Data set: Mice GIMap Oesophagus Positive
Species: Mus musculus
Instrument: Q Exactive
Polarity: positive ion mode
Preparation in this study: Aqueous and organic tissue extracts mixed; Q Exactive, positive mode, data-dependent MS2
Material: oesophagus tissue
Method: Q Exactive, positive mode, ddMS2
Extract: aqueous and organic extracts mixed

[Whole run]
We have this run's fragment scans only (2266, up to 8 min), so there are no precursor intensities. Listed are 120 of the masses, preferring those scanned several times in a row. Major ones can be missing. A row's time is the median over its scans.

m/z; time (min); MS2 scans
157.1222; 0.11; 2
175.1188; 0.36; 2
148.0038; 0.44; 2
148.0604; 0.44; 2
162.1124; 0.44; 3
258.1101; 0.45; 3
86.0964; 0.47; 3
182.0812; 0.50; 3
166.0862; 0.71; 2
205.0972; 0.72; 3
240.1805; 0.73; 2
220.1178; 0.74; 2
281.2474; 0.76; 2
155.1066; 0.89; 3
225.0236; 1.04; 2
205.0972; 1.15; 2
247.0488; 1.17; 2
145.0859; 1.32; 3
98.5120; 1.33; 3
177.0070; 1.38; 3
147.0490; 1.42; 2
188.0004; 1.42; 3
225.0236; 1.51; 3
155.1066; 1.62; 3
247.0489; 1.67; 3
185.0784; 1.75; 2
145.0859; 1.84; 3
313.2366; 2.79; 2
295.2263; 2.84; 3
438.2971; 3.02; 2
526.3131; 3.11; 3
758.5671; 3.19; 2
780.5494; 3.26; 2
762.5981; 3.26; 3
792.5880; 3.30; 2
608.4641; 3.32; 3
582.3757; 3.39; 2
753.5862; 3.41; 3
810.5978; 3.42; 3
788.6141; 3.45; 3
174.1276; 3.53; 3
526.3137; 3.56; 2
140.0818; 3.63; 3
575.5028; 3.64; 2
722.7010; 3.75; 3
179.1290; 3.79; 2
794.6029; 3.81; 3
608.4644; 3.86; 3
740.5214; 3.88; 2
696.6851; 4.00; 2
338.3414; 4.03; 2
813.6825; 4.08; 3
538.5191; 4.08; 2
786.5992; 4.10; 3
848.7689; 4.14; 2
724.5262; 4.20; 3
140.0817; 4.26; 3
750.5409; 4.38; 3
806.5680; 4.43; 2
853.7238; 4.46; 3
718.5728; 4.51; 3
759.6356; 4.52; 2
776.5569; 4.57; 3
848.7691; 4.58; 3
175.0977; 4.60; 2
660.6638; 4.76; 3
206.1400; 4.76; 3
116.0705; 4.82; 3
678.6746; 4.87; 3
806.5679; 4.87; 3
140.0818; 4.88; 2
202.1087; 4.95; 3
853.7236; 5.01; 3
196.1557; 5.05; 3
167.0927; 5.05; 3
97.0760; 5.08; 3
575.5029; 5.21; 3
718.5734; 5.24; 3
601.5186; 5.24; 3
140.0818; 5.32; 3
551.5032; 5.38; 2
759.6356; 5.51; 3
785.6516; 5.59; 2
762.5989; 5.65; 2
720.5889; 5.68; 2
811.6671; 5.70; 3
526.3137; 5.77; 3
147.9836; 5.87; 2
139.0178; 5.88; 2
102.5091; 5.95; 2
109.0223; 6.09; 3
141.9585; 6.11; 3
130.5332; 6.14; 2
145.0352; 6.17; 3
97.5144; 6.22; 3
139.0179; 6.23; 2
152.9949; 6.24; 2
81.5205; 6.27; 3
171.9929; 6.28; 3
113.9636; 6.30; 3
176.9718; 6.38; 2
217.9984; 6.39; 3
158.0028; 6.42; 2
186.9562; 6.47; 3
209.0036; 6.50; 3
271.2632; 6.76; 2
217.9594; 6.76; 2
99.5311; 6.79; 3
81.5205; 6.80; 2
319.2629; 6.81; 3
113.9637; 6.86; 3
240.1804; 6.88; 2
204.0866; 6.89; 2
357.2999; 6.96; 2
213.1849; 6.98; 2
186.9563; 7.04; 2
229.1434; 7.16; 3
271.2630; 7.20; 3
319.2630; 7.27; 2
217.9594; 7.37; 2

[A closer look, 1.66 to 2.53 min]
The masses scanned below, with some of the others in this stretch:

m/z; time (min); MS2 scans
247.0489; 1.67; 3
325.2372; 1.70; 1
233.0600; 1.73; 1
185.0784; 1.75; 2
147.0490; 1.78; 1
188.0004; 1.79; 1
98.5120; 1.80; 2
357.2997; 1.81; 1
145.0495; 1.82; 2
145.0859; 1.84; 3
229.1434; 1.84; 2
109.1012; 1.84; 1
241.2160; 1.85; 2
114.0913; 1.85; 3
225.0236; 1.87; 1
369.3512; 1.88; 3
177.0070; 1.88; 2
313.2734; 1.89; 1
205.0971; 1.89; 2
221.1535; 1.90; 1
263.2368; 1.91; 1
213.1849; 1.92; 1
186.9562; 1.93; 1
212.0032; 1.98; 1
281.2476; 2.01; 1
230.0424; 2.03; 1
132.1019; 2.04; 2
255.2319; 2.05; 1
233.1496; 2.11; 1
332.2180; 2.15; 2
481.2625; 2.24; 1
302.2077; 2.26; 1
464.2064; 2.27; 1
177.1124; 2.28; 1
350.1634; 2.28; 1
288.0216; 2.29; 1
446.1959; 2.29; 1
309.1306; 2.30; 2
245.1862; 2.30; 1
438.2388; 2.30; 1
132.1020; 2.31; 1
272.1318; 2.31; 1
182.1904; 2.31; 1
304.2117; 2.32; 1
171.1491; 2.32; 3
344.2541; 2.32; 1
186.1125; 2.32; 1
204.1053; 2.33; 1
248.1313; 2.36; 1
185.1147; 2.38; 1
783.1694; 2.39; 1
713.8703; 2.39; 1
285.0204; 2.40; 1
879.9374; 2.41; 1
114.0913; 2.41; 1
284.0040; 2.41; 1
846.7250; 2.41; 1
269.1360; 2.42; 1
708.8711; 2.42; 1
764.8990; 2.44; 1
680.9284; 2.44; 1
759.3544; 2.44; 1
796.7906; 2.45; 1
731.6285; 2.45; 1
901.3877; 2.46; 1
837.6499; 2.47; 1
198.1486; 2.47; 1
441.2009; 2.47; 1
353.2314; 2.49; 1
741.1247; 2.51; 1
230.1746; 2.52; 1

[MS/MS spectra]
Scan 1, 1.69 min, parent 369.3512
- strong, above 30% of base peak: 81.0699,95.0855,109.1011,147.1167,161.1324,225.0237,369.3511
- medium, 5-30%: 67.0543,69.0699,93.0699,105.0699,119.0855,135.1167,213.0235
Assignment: Composition C27H45+; not identified further. Estimated probability 1.00. Likely class: Steroids and steroid derivatives.
Peak formulas, by exact mass: 67.0543 C5H7+; 69.0699 C5H9+; 81.0699 C6H9+; 93.0699 C7H9+; 95.0855 C7H11+; 105.0699 C8H9+; 109.1011 C8H13+; 119.0855 C9H11+; 135.1167 C10H15+; 147.1167 C11H15+; 161.1324 C12H17+; 369.3511 C27H45+ (precursor)

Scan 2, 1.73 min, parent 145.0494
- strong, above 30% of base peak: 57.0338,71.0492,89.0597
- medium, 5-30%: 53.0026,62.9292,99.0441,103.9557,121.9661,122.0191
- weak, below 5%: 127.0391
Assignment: Composition C6H9O4+; not identified further. Estimated probability 1.00.
Peak formulas, by exact mass: 53.0026 C3HO+ (loss of C3H8O3); 57.0338 C3H5O+ (loss of C3H4O3); 71.0492 C4H7O+ (loss of C2H2O3); 89.0597 C4H9O2+ (loss of C2O2); 99.0441 C5H7O2+ (loss of CH2O2); 127.0391 C6H7O3+ (loss of H2O)

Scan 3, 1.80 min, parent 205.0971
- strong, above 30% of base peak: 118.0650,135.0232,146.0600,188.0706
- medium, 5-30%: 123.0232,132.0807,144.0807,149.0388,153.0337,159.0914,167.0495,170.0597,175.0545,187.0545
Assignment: Level 3: C11H12N2O2 | [M+H]+ | Tryptophan or isomer | NC(Cc1c[nH]c2ccccc12)C(=O)O The spectrum does not separate it from O=C(O)CNCc1c[nH]c2ccccc12. Belongs to Organoheterocyclic compounds > Indoles and derivatives.
Peak formulas, by exact mass: 118.0650 C8H8N+ (loss of C3H5NO2); 132.0807 C9H10N+ (loss of C2H3NO2); 144.0807 C10H10N+ (loss of CH3NO2); 146.0600 C9H8NO+ (loss of C2H5NO); 159.0914 C10H11N2+ (loss of CH2O2); 170.0597 C11H8NO+ (loss of H2O + NH3); 188.0706 C11H10NO2+ (loss of NH3)

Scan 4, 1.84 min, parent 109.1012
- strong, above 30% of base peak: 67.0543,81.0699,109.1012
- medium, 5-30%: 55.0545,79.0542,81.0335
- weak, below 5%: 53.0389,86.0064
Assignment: Composition C8H13+; not identified further. Estimated probability 1.00.
Peak formulas, by exact mass: 53.0389 C4H5+ (loss of C4H8); 55.0545 C4H7+ (loss of C4H6); 67.0543 C5H7+ (loss of C3H6); 79.0542 C6H7+ (loss of C2H6); 81.0699 C6H9+ (loss of C2H4); 109.1012 C8H13+ (precursor)

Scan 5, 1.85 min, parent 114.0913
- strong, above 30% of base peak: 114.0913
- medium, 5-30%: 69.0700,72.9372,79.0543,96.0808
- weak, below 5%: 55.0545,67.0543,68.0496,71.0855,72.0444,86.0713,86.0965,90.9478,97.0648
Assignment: Ion C6H12NO+, likely [M+H]+ of C6H11NO; structure open. Estimated probability 0.77.
Peak formulas, by exact mass: 55.0545 C4H7+ (loss of C2H5NO); 67.0543 C5H7+ (loss of CH5NO); 68.0496 C4H6N+ (loss of C2H6O); 69.0700 C5H9+ (loss of CH3NO); 71.0855 C5H11+ (loss of HNCO); 72.0444 C3H6NO+ (loss of C3H6); 79.0543 C6H7+ (loss of H2O + NH3); 86.0965 C5H12N+ (loss of CO); 96.0808 C6H10N+ (loss of H2O); 97.0648 C6H9O+ (loss of NH3); 114.0913 C6H12NO+ (precursor)
Possible structures (probability): Caprolactam, OC1=NCCCCC1 as [M+H]+: 0.36; Aminocaproic acid, NCCCCCC(=O)O as [M+H-H2O]+: 0.04; something else: 0.60

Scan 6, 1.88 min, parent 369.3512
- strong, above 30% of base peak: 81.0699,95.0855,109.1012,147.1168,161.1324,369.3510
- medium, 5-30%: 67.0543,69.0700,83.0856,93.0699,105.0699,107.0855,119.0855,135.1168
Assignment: Composition C27H45+; not identified further. Estimated probability 1.00. Likely class: Steroids and steroid derivatives.
Peak formulas, by exact mass: 67.0543 C5H7+; 69.0700 C5H9+; 81.0699 C6H9+; 83.0856 C6H11+; 93.0699 C7H9+; 95.0855 C7H11+; 105.0699 C8H9+; 107.0855 C8H11+; 109.1012 C8H13+; 119.0855 C9H11+; 135.1168 C10H15+; 147.1168 C11H15+; 161.1324 C12H17+; 369.3510 C27H45+ (precursor)

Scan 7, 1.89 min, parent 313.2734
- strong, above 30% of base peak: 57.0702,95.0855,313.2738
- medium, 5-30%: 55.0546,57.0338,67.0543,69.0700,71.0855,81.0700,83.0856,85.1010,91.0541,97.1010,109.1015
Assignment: Composition C19H37O3+; not identified further. Estimated probability 1.00. Likely class: Glycerolipids.
Peak formulas, by exact mass: 55.0546 C4H7+; 57.0338 C3H5O+; 57.0702 C4H9+; 67.0543 C5H7+; 69.0700 C5H9+; 71.0855 C5H11+; 81.0700 C6H9+; 83.0856 C6H11+; 85.1010 C6H13+; 91.0541 C7H7+; 95.0855 C7H11+; 97.1010 C7H13+; 109.1015 C8H13+; 313.2738 C19H37O3+ (precursor)

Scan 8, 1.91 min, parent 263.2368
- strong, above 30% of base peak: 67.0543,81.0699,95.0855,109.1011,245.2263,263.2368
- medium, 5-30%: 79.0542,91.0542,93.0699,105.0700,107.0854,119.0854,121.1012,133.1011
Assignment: Lipid FA 18:2 (C18H32O2, [M+H-H2O]+), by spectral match. Compound class: fatty acid.
Peak formulas, by exact mass: 67.0543 C5H7+ (loss of C13H24O); 79.0542 C6H7+ (loss of C12H24O); 81.0699 C6H9+ (loss of C12H22O); 91.0542 C7H7+ (loss of C11H24O); 93.0699 C7H9+ (loss of C11H22O); 95.0855 C7H11+ (loss of C11H20O); 105.0700 C8H9+ (loss of C10H22O); 107.0854 C8H11+ (loss of C10H20O); 109.1011 C8H13+ (loss of C10H18O); 119.0854 C9H11+ (loss of C9H20O); 121.1012 C9H13+ (loss of C9H18O); 133.1011 C10H13+ (loss of C8H18O); 263.2368 C18H31O+ (precursor)

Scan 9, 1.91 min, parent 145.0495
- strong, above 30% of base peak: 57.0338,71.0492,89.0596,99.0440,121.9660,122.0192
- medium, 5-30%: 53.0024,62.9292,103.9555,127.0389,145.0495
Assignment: Composition C6H9O4+; not identified further. Estimated probability 1.00.
Peak formulas, by exact mass: 53.0024 C3HO+ (loss of C3H8O3); 57.0338 C3H5O+ (loss of C3H4O3); 71.0492 C4H7O+ (loss of C2H2O3); 89.0596 C4H9O2+ (loss of C2O2); 99.0440 C5H7O2+ (loss of CH2O2); 127.0389 C6H7O3+ (loss of H2O); 145.0495 C6H9O4+ (precursor)

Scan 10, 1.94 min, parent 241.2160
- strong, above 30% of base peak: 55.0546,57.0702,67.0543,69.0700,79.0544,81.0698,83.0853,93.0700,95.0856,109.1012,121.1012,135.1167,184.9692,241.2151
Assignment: Composition C15H29O2+; not identified further. Estimated probability 1.00.
Peak formulas, by exact mass: 55.0546 C4H7+ (loss of C11H22O2); 57.0702 C4H9+ (loss of C11H20O2); 67.0543 C5H7+ (loss of C10H22O2); 69.0700 C5H9+ (loss of C10H20O2); 79.0544 C6H7+; 81.0698 C6H9+ (loss of C9H20O2); 83.0853 C6H11+ (loss of C9H18O2); 93.0700 C7H9+; 95.0856 C7H11+ (loss of C8H18O2); 109.1012 C8H13+ (loss of C7H16O2); 121.1012 C9H13+; 241.2151 C15H29O2+ (precursor)

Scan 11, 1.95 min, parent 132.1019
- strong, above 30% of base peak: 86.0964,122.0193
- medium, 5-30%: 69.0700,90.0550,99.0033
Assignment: Ion C6H14NO2+, likely [M+H]+ of C6H13NO2; structure open. Estimated probability 0.99. Likely class: Carboxylic acids and derivatives.
Peak formulas, by exact mass: 69.0700 C5H9+ (loss of CH5NO2); 86.0964 C5H12N+ (loss of CH2O2); 90.0550 C3H8NO2+ (loss of C3H6)
Possible structures for C6H13NO2 [M+H]+ (probability): Leucine, CC(C)CC(N)C(=O)O: 0.21; Isoleucine, CCC(C)C(N)C(=O)O: 0.13; Norleucine, CCCCC(N)C(=O)O: 0.03; something else: 0.63

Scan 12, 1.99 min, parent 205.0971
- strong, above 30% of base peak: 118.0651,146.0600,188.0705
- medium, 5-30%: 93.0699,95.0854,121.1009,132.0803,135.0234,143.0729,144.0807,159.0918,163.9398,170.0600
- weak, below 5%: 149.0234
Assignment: [M+H]+ of Tryptophan (C11H12N2O2); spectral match. NC(Cc1c[nH]c2ccccc12)C(=O)O. Compound class: Organoheterocyclic compounds / Indoles and derivatives.
Peak formulas, by exact mass: 118.0651 C8H8N+ (*c1c[nH]c2ccccc12); 132.0803 C9H10N+ (*Cc1c[nH]c2ccccc12); 144.0807 C10H10N+ (loss of CH3NO2); 146.0600 C9H8NO+ (loss of C2H5NO); 159.0918 C10H11N2+ tryptophan immonium; 170.0600 C11H8NO+ (loss of H2O + NH3); 188.0705 C11H10NO2+ (loss of NH3)

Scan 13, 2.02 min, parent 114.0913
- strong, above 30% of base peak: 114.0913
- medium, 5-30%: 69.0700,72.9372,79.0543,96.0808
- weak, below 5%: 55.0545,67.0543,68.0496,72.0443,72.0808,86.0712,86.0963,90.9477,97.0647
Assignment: Ion C6H12NO+, likely [M+H]+ of C6H11NO; structure open. Estimated probability 0.77.
Peak formulas, by exact mass: 55.0545 C4H7+ (loss of C2H5NO); 67.0543 C5H7+ (loss of CH5NO); 68.0496 C4H6N+ (loss of C2H6O); 69.0700 C5H9+ (loss of CH3NO); 72.0443 C3H6NO+ (loss of C3H6); 72.0808 C4H10N+ (loss of C2H2O); 79.0543 C6H7+ (loss of H2O + NH3); 86.0963 C5H12N+ (loss of CO); 96.0808 C6H10N+ (loss of H2O); 97.0647 C6H9O+ (loss of NH3); 114.0913 C6H12NO+ (precursor)
Possible structures (probability): Caprolactam, OC1=NCCCCC1 as [M+H]+: 0.36; Aminocaproic acid, NCCCCCC(=O)O as [M+H-H2O]+: 0.04; something else: 0.60

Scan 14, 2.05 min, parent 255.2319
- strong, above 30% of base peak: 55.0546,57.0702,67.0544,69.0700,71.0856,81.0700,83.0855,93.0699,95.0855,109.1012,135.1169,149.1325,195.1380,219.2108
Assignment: C16H32O3, seen as [M+H-H2O]+. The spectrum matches 16-hydroxypalmitic acid, O=C(O)CCCCCCCCCCCCCCCO (MSI level 2). Chain isomers are possible. Belongs to Lipids and lipid-like molecules > Fatty Acyls.
Peak formulas, by exact mass: 55.0546 C4H7+; 57.0702 C4H9+ (loss of C12H22O2); 67.0544 C5H7+ (loss of C11H24O2); 69.0700 C5H9+ (loss of C11H22O2); 71.0856 C5H11+ (loss of C11H20O2); 81.0700 C6H9+ (loss of C10H22O2); 83.0855 C6H11+ (loss of C10H20O2); 93.0699 C7H9+; 95.0855 C7H11+ (loss of C9H20O2); 109.1012 C8H13+ (loss of C8H18O2); 135.1169 C10H15+; 219.2108 C16H27+ (loss of 2 H2O)

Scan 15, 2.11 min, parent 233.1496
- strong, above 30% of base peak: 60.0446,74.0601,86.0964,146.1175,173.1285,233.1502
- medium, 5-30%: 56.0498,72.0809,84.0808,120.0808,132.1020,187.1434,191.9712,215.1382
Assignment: Composition C10H21N2O4+; not identified further. Estimated probability 1.00. Likely class: Carboxylic acids and derivatives.
Peak formulas, by exact mass: 56.0498 C3H6N+ (loss of C7H15NO4); 60.0446 C2H6NO+ (loss of C8H15NO3); 72.0809 C4H10N+ (loss of C6H11NO4); 74.0601 C3H8NO+ (loss of C7H13NO3); 84.0808 C5H10N+ (loss of C5H11NO4); 86.0964 C5H12N+ (loss of C5H9NO4); 120.0808 C8H10N+; 132.1020 C6H14NO2+ (loss of C4H7NO2); 146.1175 C7H16NO2+ (loss of C3H5NO2); 173.1285 C8H17N2O2+ (loss of C2H4O2); 187.1434 C9H19N2O2+ (loss of CH2O2); 215.1382 C10H19N2O3+ (loss of H2O); 233.1502 C10H21N2O4+ (precursor)

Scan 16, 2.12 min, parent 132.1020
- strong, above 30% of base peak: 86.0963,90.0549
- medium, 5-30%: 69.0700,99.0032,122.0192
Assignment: Ion C6H14NO2+, likely [M+H]+ of C6H13NO2; structure open. Estimated probability 0.99. Likely class: Carboxylic acids and derivatives.
Peak formulas, by exact mass: 69.0700 C5H9+ (loss of CH5NO2); 86.0963 C5H12N+ (loss of CH2O2); 90.0549 C3H8NO2+ (loss of C3H6)
Possible structures for C6H13NO2 [M+H]+ (probability): Leucine, CC(C)CC(N)C(=O)O: 0.21; Isoleucine, CCC(C)C(N)C(=O)O: 0.13; Norleucine, CCCCC(N)C(=O)O: 0.03; something else: 0.63

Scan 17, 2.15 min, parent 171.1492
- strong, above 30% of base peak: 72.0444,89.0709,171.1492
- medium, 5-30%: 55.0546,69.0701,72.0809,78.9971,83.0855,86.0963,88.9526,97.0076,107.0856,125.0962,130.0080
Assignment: Ion C9H19N2O+, likely [M+H]+ of C9H18N2O; structure open. Estimated probability 0.90.
Peak formulas, by exact mass: 55.0546 C4H7+ (loss of C5H12N2O); 69.0701 C5H9+ (loss of C4H10N2O); 72.0444 C3H6NO+ (loss of C6H13N); 72.0809 C4H10N+ (loss of C5H9NO); 83.0855 C6H11+ (loss of C3H8N2O); 86.0963 C5H12N+ (loss of C4H7NO); 89.0709 C3H9N2O+ (loss of C6H10); 107.0856 C8H11+; 125.0962 C8H13O+ (loss of CH6N2); 171.1492 C9H19N2O+ (precursor)
Possible structures for C9H18N2O [M+H]+ (probability): 3-Cyclohexyl-1,1-dimethylurea, CN(C)C(=O)NC1CCCCC1: 0.32; something else: 0.68

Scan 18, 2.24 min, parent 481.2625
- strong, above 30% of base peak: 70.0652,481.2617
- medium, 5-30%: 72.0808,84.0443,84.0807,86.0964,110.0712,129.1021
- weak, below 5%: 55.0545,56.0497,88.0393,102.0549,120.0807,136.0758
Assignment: Fragments with one fitting formula: 136.0758 C8H10NO+, 129.1021 C6H13N2O+, 120.0807 C8H10N+, 110.0712 C5H8N3+, 102.0549 C4H8NO2+, 88.0393 C3H6NO2+, 86.0964 C5H12N+, 84.0807 C5H10N+, 84.0443 C4H6NO+, 72.0808 C4H10N+, 70.0652 C4H8N+, 56.0497 C3H6N+, 55.0545 C4H7+. Possible markers: 110.0712 (histidine immonium), 86.0964 (leucine or isoleucine immonium), 84.0807 (lysine or pipecolate immonium). Candidate ion formulas, none certain: C27H37N4O2S+ 0.20. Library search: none.

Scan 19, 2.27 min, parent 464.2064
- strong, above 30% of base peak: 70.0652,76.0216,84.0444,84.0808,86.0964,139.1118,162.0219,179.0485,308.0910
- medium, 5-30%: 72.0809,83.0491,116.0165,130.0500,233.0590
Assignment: [M+H]+ of C19H33N3O8S; probably 4-hydroxynonenal glutathione, CCCCCC(O)C(CC=O)SCC(NC(=O)CCC(N)C(=O)O)C(=O)NCC(=O)O or a near isomer. Estimated probability 0.85. Likely class: Carboxylic acids and derivatives.
Peak formulas, by exact mass: 70.0652 C4H8N+; 72.0809 C4H10N+; 76.0216 C2H6NS+; 83.0491 C5H7O+; 84.0444 C4H6NO+; 84.0808 C5H10N+; 86.0964 C5H12N+; 116.0165 C4H6NOS+; 130.0500 C5H8NO3+; 139.1118 C9H15O+; 162.0219 C5H8NO3S+; 308.0910 C10H18N3O6S+ (loss of C9H16O2)

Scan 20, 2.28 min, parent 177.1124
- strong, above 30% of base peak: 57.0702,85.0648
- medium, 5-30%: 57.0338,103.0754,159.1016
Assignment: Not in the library, but it fragments like MG 8:0 offset by -42.0470 = -C3H6. Likely C8H16O4, observed as [M+H]+. Most simply C3H6 fewer (shorter chain), position undetermined. The link is tentative.
Peak formulas, by exact mass: 57.0338 C3H5O+ (loss of C5H12O3); 57.0702 C4H9+ (loss of C4H8O4); 85.0648 C5H9O+ (loss of C3H8O3); 103.0754 C5H11O2+ (loss of C3H6O2); 159.1016 C8H15O3+ (loss of H2O)

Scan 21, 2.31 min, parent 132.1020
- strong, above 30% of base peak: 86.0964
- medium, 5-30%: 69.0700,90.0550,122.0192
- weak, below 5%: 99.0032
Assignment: Ion C6H14NO2+, likely [M+H]+ of C6H13NO2; structure open. Estimated probability 0.98. Likely class: Carboxylic acids and derivatives.
Peak formulas, by exact mass: 69.0700 C5H9+ (loss of CH5NO2); 86.0964 C5H12N+ (loss of CH2O2); 90.0550 C3H8NO2+ (loss of C3H6)
Possible structures for C6H13NO2 [M+H]+ (probability): Leucine, CC(C)CC(N)C(=O)O: 0.21; Isoleucine, CCC(C)C(N)C(=O)O: 0.13; Norleucine, CCCCC(N)C(=O)O: 0.03; something else: 0.63

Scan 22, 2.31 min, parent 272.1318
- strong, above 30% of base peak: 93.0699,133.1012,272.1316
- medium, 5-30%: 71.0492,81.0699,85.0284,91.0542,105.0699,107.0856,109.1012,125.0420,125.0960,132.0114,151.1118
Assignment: Ion formula probably C13H22NO3S+. This ion alone may not settle the call. Estimated probability 0.70.
Peak formulas, by exact mass: 71.0492 C4H7O+; 81.0699 C6H9+ (loss of C7H13NO3S); 85.0284 C4H5O2+ (loss of C9H17NOS); 91.0542 C7H7+ (loss of C6H15NO3S); 93.0699 C7H9+ (loss of C6H13NO3S); 105.0699 C8H9+ (loss of C5H13NO3S); 107.0856 C8H11+ (loss of C5H11NO3S); 109.1012 C8H13+ (loss of C5H9NO3S); 125.0420 C7H9S+ (loss of C6H13NO3); 125.0960 C8H13O+ (loss of C5H9NO2S); 132.0114 C4H6NO2S+ (loss of C9H16O); 133.1012 C10H13+ (loss of C3H9NO3S); 151.1118 C10H15O+ (loss of C3H7NO2S); 272.1316 C13H22NO3S+ (precursor)

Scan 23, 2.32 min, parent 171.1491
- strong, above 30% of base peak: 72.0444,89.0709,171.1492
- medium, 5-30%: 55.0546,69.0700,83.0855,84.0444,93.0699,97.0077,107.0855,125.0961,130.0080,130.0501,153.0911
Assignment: Ion C9H19N2O+, likely [M+H]+ of C9H18N2O; structure open. Estimated probability 0.90.
Peak formulas, by exact mass: 55.0546 C4H7+ (loss of C5H12N2O); 69.0700 C5H9+ (loss of C4H10N2O); 72.0444 C3H6NO+ (loss of C6H13N); 83.0855 C6H11+ (loss of C3H8N2O); 84.0444 C4H6NO+ (loss of C5H13N); 89.0709 C3H9N2O+ (loss of C6H10); 93.0699 C7H9+; 107.0855 C8H11+; 125.0961 C8H13O+ (loss of CH6N2); 171.1492 C9H19N2O+ (precursor)
Possible structures for C9H18N2O [M+H]+ (probability): 3-Cyclohexyl-1,1-dimethylurea, CN(C)C(=O)NC1CCCCC1: 0.32; something else: 0.68

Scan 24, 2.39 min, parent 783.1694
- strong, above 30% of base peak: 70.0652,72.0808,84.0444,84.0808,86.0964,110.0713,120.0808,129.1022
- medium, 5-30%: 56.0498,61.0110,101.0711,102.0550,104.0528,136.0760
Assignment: Fragments with one fitting formula: 136.0760 C8H10NO+, 129.1022 C6H13N2O+, 120.0808 C8H10N+, 110.0713 C5H8N3+, 102.0550 C4H8NO2+, 101.0711 C4H9N2O+, 86.0964 C5H12N+, 84.0808 C5H10N+, 84.0444 C4H6NO+, 72.0808 C4H10N+, 70.0652 C4H8N+, 56.0498 C3H6N+. Possible markers: 120.0808 (phenylalanine immonium), 110.0713 (histidine immonium), 86.0964 (leucine or isoleucine immonium). Formula: undetermined. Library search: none.

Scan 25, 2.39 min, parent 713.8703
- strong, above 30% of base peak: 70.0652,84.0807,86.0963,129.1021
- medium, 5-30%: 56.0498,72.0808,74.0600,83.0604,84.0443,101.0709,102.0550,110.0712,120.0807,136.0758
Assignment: Fragments with one fitting formula: 136.0758 C8H10NO+, 129.1021 C6H13N2O+, 120.0807 C8H10N+, 110.0712 C5H8N3+, 102.0550 C4H8NO2+, 101.0709 C4H9N2O+, 86.0963 C5H12N+, 84.0807 C5H10N+, 84.0443 C4H6NO+, 83.0604 C4H7N2+, 74.0600 C3H8NO+, 72.0808 C4H10N+, 70.0652 C4H8N+, 56.0498 C3H6N+. Possible markers: 120.0807 (phenylalanine immonium), 110.0712 (histidine immonium), 86.0963 (leucine or isoleucine immonium). Formula: undetermined. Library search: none.

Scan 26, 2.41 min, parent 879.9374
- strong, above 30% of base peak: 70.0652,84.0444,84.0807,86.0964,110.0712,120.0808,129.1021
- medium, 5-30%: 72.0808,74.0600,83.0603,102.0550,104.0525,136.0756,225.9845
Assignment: Fragments with one fitting formula: 136.0756 C8H10NO+, 129.1021 C6H13N2O+, 120.0808 C8H10N+, 110.0712 C5H8N3+, 102.0550 C4H8NO2+, 86.0964 C5H12N+, 84.0807 C5H10N+, 84.0444 C4H6NO+, 83.0603 C4H7N2+, 74.0600 C3H8NO+, 72.0808 C4H10N+, 70.0652 C4H8N+. Possible markers: 120.0808 (phenylalanine immonium), 110.0712 (histidine immonium), 86.0964 (leucine or isoleucine immonium). Formula: undetermined. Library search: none.

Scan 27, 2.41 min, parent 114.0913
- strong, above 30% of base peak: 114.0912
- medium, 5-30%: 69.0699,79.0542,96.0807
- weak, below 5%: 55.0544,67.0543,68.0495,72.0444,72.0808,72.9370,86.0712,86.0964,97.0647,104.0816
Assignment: Composition C6H12NO+; not identified further. Estimated probability 1.00.
Peak formulas, by exact mass: 55.0544 C4H7+ (loss of C2H5NO); 67.0543 C5H7+ (loss of CH5NO); 68.0495 C4H6N+ (loss of C2H6O); 69.0699 C5H9+ (loss of CH3NO); 72.0444 C3H6NO+ (loss of C3H6); 72.0808 C4H10N+ (loss of C2H2O); 79.0542 C6H7+ (loss of H2O + NH3); 86.0964 C5H12N+ (loss of CO); 96.0807 C6H10N+ (loss of H2O); 97.0647 C6H9O+ (loss of NH3); 114.0912 C6H12NO+ (precursor)

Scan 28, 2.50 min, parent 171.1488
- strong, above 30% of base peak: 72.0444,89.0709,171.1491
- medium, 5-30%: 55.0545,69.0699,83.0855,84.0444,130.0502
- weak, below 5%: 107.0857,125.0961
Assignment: Ion C9H19N2O+, likely [M+H]+ of C9H18N2O; structure open. Estimated probability 0.91.
Peak formulas, by exact mass: 55.0545 C4H7+ (loss of C5H12N2O); 69.0699 C5H9+ (loss of C4H10N2O); 72.0444 C3H6NO+ (loss of C6H13N); 83.0855 C6H11+ (loss of C3H8N2O); 84.0444 C4H6NO+ (loss of C5H13N); 89.0709 C3H9N2O+ (loss of C6H10); 107.0857 C8H11+; 125.0961 C8H13O+ (loss of CH6N2); 171.1491 C9H19N2O+ (precursor)
Possible structures for C9H18N2O [M+H]+ (probability): 3-Cyclohexyl-1,1-dimethylurea, CN(C)C(=O)NC1CCCCC1: 0.32; something else: 0.68

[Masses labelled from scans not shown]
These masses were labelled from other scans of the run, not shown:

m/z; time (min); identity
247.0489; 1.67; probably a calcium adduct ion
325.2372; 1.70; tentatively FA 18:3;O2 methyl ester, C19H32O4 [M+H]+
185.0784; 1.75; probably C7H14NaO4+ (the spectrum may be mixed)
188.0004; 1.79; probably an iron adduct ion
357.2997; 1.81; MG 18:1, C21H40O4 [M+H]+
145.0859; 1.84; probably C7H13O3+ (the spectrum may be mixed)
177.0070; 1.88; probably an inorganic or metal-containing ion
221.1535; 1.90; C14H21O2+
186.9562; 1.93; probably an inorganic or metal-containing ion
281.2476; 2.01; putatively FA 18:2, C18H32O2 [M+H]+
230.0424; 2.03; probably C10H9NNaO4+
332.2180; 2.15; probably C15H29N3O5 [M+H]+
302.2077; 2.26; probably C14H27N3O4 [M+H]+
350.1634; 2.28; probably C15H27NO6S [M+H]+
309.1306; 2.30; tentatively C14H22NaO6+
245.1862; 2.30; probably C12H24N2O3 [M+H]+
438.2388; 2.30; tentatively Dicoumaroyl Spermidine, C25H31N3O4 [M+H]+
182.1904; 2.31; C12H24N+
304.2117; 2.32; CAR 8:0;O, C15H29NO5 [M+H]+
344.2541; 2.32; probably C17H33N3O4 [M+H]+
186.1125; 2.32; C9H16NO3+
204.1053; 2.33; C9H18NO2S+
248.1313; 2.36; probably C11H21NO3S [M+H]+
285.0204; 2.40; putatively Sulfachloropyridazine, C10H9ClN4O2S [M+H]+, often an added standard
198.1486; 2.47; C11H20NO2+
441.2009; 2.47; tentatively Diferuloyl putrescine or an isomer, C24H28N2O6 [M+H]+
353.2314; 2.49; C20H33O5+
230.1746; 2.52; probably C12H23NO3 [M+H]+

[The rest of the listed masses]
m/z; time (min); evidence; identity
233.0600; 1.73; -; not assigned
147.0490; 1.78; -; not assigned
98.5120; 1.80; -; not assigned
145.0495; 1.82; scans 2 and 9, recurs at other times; C6H9O4+ (perhaps background, or a peak's tail)
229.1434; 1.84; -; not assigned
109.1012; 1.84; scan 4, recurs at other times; C8H13+ (perhaps background, or a peak's tail)
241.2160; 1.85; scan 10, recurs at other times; C15H29O2+ (perhaps background, or a peak's tail)
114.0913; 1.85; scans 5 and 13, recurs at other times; probably C6H11NO [M+H]+ (perhaps background, or a peak's tail)
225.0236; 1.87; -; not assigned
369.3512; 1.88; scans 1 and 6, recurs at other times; C27H45+ (perhaps background, or a peak's tail)
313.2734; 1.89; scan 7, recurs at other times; C19H37O3+ (perhaps background, or a peak's tail)
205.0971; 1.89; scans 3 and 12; putatively Tryptophan, C11H12N2O2 [M+H]+
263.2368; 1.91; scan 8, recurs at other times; putatively FA 18:2, C18H32O2 [M+H-H2O]+ (perhaps background, or a peak's tail)
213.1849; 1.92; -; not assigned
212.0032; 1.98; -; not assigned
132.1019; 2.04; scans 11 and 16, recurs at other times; probably C6H13NO2 [M+H]+ (perhaps background, or a peak's tail)
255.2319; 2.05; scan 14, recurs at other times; putatively 16-hydroxypalmitic acid or an isomer, C16H32O3 [M+H-H2O]+ (perhaps background, or a peak's tail)
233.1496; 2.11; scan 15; C10H21N2O4+
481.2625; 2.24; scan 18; not assigned
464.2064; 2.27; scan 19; likely 4-hydroxynonenal glutathione or an isomer, C19H33N3O8S [M+H]+
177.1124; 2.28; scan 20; probably C8H16O4 [M+H]+
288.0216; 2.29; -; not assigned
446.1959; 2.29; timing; probably [M+H-H2O]+ of the molecule that gives 464.2064 (likely 4-hydroxynonenal glutathione or an isomer)
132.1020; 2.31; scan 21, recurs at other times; probably C6H13NO2 [M+H]+ (perhaps background, or a peak's tail)
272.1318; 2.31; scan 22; tentatively C13H22NO3S+
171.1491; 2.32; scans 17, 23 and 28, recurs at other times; probably C9H18N2O [M+H]+ (perhaps background, or a peak's tail)
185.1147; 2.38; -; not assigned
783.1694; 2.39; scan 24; not assigned
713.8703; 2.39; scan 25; not assigned
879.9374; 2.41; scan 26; not assigned
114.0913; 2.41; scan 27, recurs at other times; C6H12NO+ (perhaps background, or a peak's tail)
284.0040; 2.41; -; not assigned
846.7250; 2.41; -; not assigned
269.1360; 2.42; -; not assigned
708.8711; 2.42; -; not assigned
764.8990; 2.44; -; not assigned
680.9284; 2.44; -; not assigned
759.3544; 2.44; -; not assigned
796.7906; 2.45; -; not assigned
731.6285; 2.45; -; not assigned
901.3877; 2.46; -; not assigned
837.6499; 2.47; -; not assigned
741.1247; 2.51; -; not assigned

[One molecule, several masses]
- At 2.27 min, 2 masses probably come from one molecule, likely 4-hydroxynonenal glutathione or an isomer (C19H33N3O8S): 464.2064 [M+H]+ and 446.1959 [M+H-H2O]+.